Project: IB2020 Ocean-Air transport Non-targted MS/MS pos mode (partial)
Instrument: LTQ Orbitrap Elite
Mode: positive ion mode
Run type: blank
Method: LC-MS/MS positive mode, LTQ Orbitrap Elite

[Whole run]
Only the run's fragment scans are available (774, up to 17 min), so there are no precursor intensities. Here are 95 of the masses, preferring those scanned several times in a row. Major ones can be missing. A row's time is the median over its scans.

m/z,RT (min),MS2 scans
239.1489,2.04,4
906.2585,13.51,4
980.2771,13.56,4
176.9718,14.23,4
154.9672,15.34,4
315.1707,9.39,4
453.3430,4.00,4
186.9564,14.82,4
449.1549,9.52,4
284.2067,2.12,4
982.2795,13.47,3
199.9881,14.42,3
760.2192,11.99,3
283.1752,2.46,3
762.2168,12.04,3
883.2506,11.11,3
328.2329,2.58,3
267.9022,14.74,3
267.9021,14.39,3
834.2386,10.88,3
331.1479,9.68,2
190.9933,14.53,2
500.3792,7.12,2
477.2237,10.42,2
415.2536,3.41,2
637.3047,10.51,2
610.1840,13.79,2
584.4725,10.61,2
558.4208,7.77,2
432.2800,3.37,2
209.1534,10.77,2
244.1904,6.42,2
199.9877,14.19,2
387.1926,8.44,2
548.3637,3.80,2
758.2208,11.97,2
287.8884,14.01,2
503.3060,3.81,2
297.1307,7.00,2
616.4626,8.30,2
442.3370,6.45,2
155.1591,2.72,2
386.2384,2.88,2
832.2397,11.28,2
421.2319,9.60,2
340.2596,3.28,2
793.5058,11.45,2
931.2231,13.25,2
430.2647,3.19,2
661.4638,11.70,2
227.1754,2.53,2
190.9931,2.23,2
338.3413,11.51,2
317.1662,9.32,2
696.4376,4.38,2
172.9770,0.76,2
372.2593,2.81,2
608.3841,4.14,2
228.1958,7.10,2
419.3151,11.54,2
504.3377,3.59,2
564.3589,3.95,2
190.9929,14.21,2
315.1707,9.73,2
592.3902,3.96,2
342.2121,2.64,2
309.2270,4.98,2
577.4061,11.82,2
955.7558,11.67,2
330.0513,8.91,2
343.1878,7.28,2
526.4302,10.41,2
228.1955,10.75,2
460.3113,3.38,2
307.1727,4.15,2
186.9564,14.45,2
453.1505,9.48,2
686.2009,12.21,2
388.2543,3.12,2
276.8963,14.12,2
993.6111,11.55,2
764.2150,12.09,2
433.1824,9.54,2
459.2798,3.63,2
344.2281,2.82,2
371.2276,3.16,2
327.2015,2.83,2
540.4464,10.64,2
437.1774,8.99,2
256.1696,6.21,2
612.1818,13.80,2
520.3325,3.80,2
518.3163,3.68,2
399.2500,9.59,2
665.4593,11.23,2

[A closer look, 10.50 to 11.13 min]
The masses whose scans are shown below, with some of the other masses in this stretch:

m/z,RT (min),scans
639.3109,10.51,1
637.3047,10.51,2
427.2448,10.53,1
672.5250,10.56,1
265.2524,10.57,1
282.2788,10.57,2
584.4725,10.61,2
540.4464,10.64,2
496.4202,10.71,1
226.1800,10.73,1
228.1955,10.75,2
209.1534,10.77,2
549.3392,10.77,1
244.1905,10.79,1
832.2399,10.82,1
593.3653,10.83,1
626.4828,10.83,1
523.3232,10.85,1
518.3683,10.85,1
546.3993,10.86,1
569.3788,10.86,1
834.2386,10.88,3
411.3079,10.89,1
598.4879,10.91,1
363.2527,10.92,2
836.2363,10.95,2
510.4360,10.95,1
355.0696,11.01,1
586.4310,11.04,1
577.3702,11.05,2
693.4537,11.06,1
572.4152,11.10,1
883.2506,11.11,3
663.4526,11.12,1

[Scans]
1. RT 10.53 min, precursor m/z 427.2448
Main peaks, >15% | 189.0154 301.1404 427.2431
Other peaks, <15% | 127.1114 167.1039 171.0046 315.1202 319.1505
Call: C24H36NaO5+; most likely C24H36O5 as [M+Na]+. No structure assigned. (p = 0.87).
Candidates for C24H36O5 [M+Na]+, with the chance of each:
2-O-octanoyl 1-O-octyl benzene-1,2-dicarboxylate, CCCCCCCCOC(=O)c1ccccc1C(=O)OC(=O)CCCCCCC, p=11%
CCCCC(CC)COC(=O)c1ccccc1C(=O)OCC(CC)CCC(C)=O (in silico), p=6%
other, p=83%
Annotated peaks:
127.1114 = C8H15O+
189.0154 = C8H6NaO4+
301.1404 = C16H22NaO4+
315.1202 = C16H20NaO5+
427.2431 = precursor

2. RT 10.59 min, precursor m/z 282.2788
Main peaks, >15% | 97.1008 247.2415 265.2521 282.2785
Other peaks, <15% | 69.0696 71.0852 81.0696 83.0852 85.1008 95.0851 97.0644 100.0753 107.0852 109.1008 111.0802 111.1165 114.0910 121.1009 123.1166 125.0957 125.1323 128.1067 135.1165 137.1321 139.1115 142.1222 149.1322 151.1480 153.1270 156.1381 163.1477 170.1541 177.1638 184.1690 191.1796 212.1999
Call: A weak lead: FA 18:1 amide, C18H35NO, [M+H]+. (p = 0.51).
Annotated peaks:
69.0696 = C5H9+
71.0852 = C5H11+
81.0696 = C6H9+
83.0852 = C6H11+
85.1008 = C6H13+
95.0851 = C7H11+
97.0644 = C6H9O+
97.1008 = C7H13+
100.0753 = C5H10NO+
107.0852 = C8H11+
109.1008 = C8H13+
111.0802 = C7H11O+
111.1165 = C8H15+
114.0910 = C6H12NO+
121.1009 = C9H13+
123.1166 = C9H15+
125.0957 = C8H13O+
125.1323 = C9H17+
128.1067 = C7H14NO+
135.1165 = C10H15+
137.1321 = C10H17+
139.1115 = C9H15O+
142.1222 = C8H16NO+
149.1322 = C11H17+
151.1480 = C11H19+
153.1270 = C10H17O+
156.1381 = C9H18NO+
170.1541 = C10H20NO+
184.1690 = C11H22NO+ loss of C7H14
212.1999 = C13H26NO+ loss of C5H10
247.2415 = C18H31+ loss of H2O + NH3
265.2521 = C18H33O+ loss of NH3
282.2785 = precursor

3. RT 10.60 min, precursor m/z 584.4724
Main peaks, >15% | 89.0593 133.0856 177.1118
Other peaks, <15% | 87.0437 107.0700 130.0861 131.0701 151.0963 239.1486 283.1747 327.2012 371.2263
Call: Tentatively CCCCCCCCCCCCCCOCCOCCOCCOCCOCCOCCOCCOCCO or a related isomer (C30H62O9, [M+NH4]+). (p = 0.60).
Annotated peaks:
89.0593 = C4H9O2+
107.0700 = C4H11O3+
133.0856 = C6H13O3+
177.1118 = C8H17O4+
371.2263 = C16H35O9+

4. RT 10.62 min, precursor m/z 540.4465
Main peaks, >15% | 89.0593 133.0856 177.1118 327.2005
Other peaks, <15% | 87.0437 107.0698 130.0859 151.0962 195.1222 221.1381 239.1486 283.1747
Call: Tentatively CCCCCCCCCCCCCCOCCOCCOCCOCCOCCOCCOCCO or a related isomer (C28H58O8, [M+NH4]+). (p = 0.60). Likely class: Organooxygen compounds.
Annotated peaks:
107.0698 = C4H11O3+
239.1486 = C10H23O6+
283.1747 = C12H27O7+
327.2005 = C14H31O8+

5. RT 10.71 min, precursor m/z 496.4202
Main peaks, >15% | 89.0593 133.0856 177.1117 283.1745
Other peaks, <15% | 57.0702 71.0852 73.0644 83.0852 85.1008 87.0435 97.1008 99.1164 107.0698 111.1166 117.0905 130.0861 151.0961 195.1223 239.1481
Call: Tentatively 3,6,9,12,15,18-Hexaoxadotriacontan-1-ol, CCCCCCCCCCCCCCOCCOCCOCCOCCOCCOCCO or a related isomer (C26H54O7, [M+NH4]+). (p = 0.52).
Candidates for C26H54O7 [M+NH4]+, with the chance of each:
3,6,9,12,15,18-Hexaoxadotriacontan-1-ol, CCCCCCCCCCCCCCOCCOCCOCCOCCOCCOCCO, p=35%
other, p=65%
Annotated peaks:
57.0702 = C4H9+
71.0852 = C5H11+
85.1008 = C6H13+
97.1008 = C7H13+
107.0698 = C4H11O3+
151.0961 = C6H15O4+
195.1223 = C8H19O5+
239.1481 = C10H23O6+
283.1745 = C12H27O7+

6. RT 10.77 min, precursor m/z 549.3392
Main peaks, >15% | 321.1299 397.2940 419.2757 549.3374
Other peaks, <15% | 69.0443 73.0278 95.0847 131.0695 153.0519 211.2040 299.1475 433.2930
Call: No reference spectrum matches. Formula: undetermined.

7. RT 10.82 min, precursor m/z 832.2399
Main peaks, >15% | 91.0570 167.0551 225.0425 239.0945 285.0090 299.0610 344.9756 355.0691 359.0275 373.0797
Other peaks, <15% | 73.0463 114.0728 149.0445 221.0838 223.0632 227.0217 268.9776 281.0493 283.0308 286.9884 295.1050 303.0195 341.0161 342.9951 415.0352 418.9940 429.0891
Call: Reads as siloxane background ion. (p = 0.95)

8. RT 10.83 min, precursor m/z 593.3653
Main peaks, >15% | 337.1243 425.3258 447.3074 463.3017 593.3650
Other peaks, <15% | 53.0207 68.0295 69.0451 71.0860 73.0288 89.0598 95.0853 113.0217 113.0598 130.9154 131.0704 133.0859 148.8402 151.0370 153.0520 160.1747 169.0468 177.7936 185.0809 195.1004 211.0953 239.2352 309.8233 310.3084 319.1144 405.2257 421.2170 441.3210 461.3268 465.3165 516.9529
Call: Tentative composition C31H54NaO9+. (p = 0.82).
Annotated peaks:
71.0860 = C5H11+
73.0288 = C3H5O2+
95.0853 = C7H11+
131.0704 = C6H11O3+
151.0370 = C6H8NaO3+
153.0520 = C6H10NaO3+
169.0468 = C6H10NaO4+
185.0809 = C9H13O4+
195.1004 = C11H15O3+
319.1144 = C15H20NaO6+
337.1243 = C15H22NaO7+
421.2170 = C21H34NaO7+
425.3258 = C25H45O5+
441.3210 = C25H45O6+
447.3074 = C25H44NaO5+
463.3017 = C25H44NaO6+
593.3650 = precursor

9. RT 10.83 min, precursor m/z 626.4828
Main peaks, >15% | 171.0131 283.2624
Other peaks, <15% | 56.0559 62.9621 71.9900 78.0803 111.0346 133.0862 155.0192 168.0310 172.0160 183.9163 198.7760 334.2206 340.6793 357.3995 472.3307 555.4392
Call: Tentatively CCCCCCCCCCCCCCCC(=O)OCCOCCOCCOCCOCCOCCOCCOCCO or a related isomer (C32H64O10, [M+NH4]+). A better scan would help confirm this. (p = 0.69).
Annotated peaks:
283.2624 = C18H35O2+

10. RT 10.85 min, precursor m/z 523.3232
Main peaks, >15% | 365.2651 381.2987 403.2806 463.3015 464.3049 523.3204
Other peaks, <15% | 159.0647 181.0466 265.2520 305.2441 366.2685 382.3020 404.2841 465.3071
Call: Tentatively 2,3-diacetyloxypropyl 12-acetyloxyoctadecanoate, CCCCCCC(CCCCCCCCCCC(=O)OCC(COC(C)=O)OC(C)=O)OC(C)=O or a related isomer (C27H48O8, [M+Na]+). (p = 0.52).
Candidates for C27H48O8 [M+Na]+, with the chance of each:
2,3-diacetyloxypropyl 12-acetyloxyoctadecanoate, CCCCCCC(CCCCCCCCCCC(=O)OCC(COC(C)=O)OC(C)=O)OC(C)=O, p=37%
1,3-diacetyloxypropan-2-yl 12-acetyloxyoctadecanoate, CCCCCCC(CCCCCCCCCCC(=O)OC(COC(C)=O)COC(C)=O)OC(C)=O, p=7%
CCCCCCCC(CCCCCCCCCC(=O)OCC(COC(C)=O)OC(C)=O)OC(C)=O, p=6%
2,3-diacetyloxypropyl 3-acetyloxyoctadecanoate, CCCCCCCCCCCCCCCC(CC(=O)OCC(COC(C)=O)OC(C)=O)OC(C)=O, p=3%
other, p=47%
Annotated peaks:
159.0647 = C7H11O4+
181.0466 = C7H10NaO4+
365.2651 = C20H38NaO4+
381.2987 = C23H41O4+
403.2806 = C23H40NaO4+
463.3015 = C25H44NaO6+ loss of C2H4O2
523.3204 = precursor

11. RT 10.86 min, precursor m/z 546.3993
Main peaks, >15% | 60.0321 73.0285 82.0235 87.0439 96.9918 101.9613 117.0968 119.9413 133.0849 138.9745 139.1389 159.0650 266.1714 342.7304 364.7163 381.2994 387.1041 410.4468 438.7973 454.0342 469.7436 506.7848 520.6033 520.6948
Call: Tentative composition C29H56NO8+. The call may need more than this one scan.

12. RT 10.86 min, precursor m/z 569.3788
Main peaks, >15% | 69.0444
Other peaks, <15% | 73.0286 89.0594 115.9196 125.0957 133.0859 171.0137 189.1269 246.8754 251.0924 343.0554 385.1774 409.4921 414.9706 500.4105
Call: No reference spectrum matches. Ranked ion formulas (unconfirmed): C30H53N2O8+ 0.30.

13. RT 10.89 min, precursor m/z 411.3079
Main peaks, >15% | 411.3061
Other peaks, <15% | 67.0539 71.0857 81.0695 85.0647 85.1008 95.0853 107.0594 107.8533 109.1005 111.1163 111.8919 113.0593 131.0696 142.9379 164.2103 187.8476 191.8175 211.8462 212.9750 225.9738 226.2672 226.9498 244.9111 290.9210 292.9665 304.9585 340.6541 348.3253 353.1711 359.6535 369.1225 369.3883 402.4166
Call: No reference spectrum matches. Formula: undetermined.

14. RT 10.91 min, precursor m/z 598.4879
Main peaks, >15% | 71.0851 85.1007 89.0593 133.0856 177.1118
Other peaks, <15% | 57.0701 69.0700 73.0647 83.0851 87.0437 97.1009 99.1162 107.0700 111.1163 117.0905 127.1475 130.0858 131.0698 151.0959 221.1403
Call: Tentatively CCCCCCCCCCCCCCCOCCOCCOCCOCCOCCOCCOCCOCCO or a related isomer (C31H64O9, [M+NH4]+). (p = 0.66).
Annotated peaks:
57.0701 = C4H9+
71.0851 = C5H11+
73.0647 = C4H9O+
83.0851 = C6H11+
85.1007 = C6H13+
87.0437 = C4H7O2+
97.1009 = C7H13+
107.0700 = C4H11O3+
117.0905 = C6H13O2+

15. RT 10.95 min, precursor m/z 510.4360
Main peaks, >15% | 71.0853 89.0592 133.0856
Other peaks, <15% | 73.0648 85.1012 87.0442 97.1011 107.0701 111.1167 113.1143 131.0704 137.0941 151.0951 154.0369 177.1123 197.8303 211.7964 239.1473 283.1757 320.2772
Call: Tentatively CCCCCCCCCCCCCCCOCCOCCOCCOCCOCCOCCO or a related isomer (C27H56O7, [M+NH4]+). (p = 0.62).
Annotated peaks:
71.0853 = C5H11+
73.0648 = C4H9O+
85.1012 = C6H13+
87.0442 = C4H7O2+
97.1011 = C7H13+
107.0701 = C4H11O3+
111.1167 = C8H15+
131.0704 = C6H11O3+
151.0951 = C6H15O4+
239.1473 = C10H23O6+
320.2772 = C17H38NO4+

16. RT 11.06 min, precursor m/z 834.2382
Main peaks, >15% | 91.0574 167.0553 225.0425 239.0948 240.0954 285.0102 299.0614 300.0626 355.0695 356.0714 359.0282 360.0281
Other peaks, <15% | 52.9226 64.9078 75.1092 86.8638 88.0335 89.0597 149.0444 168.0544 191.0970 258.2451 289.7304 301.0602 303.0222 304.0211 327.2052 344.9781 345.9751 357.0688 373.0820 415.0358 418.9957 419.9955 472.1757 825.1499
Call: Reads as siloxane background ion. (p = 0.95)

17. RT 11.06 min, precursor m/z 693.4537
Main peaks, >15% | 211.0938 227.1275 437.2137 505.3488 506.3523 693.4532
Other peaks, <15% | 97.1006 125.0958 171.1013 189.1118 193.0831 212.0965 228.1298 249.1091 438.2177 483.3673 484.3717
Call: Tentative composition C37H66NaO10+.
Annotated peaks:
125.0958 = C8H13O+
189.1118 = C9H17O4+
193.0831 = C9H14NaO3+
211.0938 = C9H16NaO4+
227.1275 = C12H19O4+
249.1091 = C12H18NaO4+
437.2137 = C21H34NaO8+
483.3673 = C28H51O6+
693.4532 = precursor

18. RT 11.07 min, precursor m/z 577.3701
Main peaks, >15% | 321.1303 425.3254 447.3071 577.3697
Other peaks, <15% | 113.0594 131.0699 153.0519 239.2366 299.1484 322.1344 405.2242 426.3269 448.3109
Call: Tentative composition C31H54NaO8+.
Annotated peaks:
131.0699 = C6H11O3+
153.0519 = C6H10NaO3+
299.1484 = C15H23O6+
321.1303 = C15H22NaO6+
405.2242 = C21H34NaO6+
425.3254 = C25H45O5+
447.3071 = C25H44NaO5+
577.3697 = precursor

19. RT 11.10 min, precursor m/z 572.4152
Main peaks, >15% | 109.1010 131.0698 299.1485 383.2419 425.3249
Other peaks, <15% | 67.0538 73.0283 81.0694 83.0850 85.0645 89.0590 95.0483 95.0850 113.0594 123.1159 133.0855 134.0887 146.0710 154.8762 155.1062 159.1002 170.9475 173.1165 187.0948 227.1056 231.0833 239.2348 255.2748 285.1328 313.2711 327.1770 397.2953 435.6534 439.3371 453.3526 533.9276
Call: Tentative composition C31H58NO8+.
Annotated peaks:
67.0538 = C5H7+
81.0694 = C6H9+
83.0850 = C6H11+
85.0645 = C5H9O+
95.0483 = C6H7O+
95.0850 = C7H11+
109.1010 = C8H13+
113.0594 = C6H9O2+
123.1159 = C9H15+
131.0698 = C6H11O3+
159.1002 = C8H15O3+
173.1165 = C9H17O3+
187.0948 = C9H15O4+
285.1328 = C14H21O6+
299.1485 = C15H23O6+
383.2419 = C21H35O6+
425.3249 = C25H45O5+

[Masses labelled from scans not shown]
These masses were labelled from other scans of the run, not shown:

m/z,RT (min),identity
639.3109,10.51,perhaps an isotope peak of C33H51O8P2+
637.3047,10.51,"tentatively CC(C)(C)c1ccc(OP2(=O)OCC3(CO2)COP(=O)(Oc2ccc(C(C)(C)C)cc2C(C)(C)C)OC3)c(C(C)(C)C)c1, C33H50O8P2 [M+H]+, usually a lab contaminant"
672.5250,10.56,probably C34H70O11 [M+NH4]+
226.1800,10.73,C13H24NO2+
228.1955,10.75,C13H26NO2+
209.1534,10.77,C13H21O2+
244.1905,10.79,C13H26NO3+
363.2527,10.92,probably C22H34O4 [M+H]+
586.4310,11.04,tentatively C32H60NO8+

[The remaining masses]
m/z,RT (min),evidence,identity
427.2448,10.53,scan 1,probably C24H36O5 [M+Na]+
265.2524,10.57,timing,"probably [M+H-NH3]+ of the molecule that gives 282.2788 (tentatively FA 18:1 amide), usually a lab contaminant"
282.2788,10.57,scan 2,"tentatively FA 18:1 amide, C18H35NO [M+H]+, usually a lab contaminant"
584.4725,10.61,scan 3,"tentatively CCCCCCCCCCCCCCOCCOCCOCCOCCOCCOCCOCCOCCO or an isomer, C30H62O9 [M+NH4]+, usually a lab contaminant"
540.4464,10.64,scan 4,"tentatively CCCCCCCCCCCCCCOCCOCCOCCOCCOCCOCCOCCO or an isomer, C28H58O8 [M+NH4]+, usually a lab contaminant"
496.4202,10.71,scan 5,"tentatively 3,6,9,12,15,18-Hexaoxadotriacontan-1-ol or an isomer, C26H54O7 [M+NH4]+, usually a lab contaminant"
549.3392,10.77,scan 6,unknown
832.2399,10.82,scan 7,probably a siloxane background ion
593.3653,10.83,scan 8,tentatively C31H54NaO9+
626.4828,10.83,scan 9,"tentatively CCCCCCCCCCCCCCCC(=O)OCCOCCOCCOCCOCCOCCOCCOCCO or an isomer, C32H64O10 [M+NH4]+, usually a lab contaminant"
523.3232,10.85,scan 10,"tentatively 2,3-diacetyloxypropyl 12-acetyloxyoctadecanoate or an isomer, C27H48O8 [M+Na]+"
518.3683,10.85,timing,probably [M+NH4]+ of the molecule that gives 523.3232 (C27H48O8)
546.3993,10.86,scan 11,tentatively C29H56NO8+
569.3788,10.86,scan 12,unknown
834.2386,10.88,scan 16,probably a siloxane background ion
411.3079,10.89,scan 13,unknown
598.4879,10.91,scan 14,"tentatively CCCCCCCCCCCCCCCOCCOCCOCCOCCOCCOCCOCCOCCO or an isomer, C31H64O9 [M+NH4]+, usually a lab contaminant"
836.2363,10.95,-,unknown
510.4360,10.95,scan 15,"tentatively CCCCCCCCCCCCCCCOCCOCCOCCOCCOCCOCCO or an isomer, C27H56O7 [M+NH4]+, usually a lab contaminant"
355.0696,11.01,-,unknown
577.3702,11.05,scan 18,tentatively C31H54NaO8+
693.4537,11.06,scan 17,tentatively C37H66NaO10+
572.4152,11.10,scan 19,tentatively C31H58NO8+
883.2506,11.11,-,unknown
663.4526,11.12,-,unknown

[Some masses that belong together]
- At 10.57 min, 2 masses probably come from one molecule, tentatively FA 18:1 amide (C18H35NO), usually a lab contaminant: 282.2788 [M+H]+ and 265.2524 [M+H-NH3]+.
- At 10.85 min, 2 masses probably come from one molecule, tentatively 2,3-diacetyloxypropyl 12-acetyloxyoctadecanoate or an isomer (C27H48O8): 523.3232 [M+Na]+ and 518.3683 [M+NH4]+.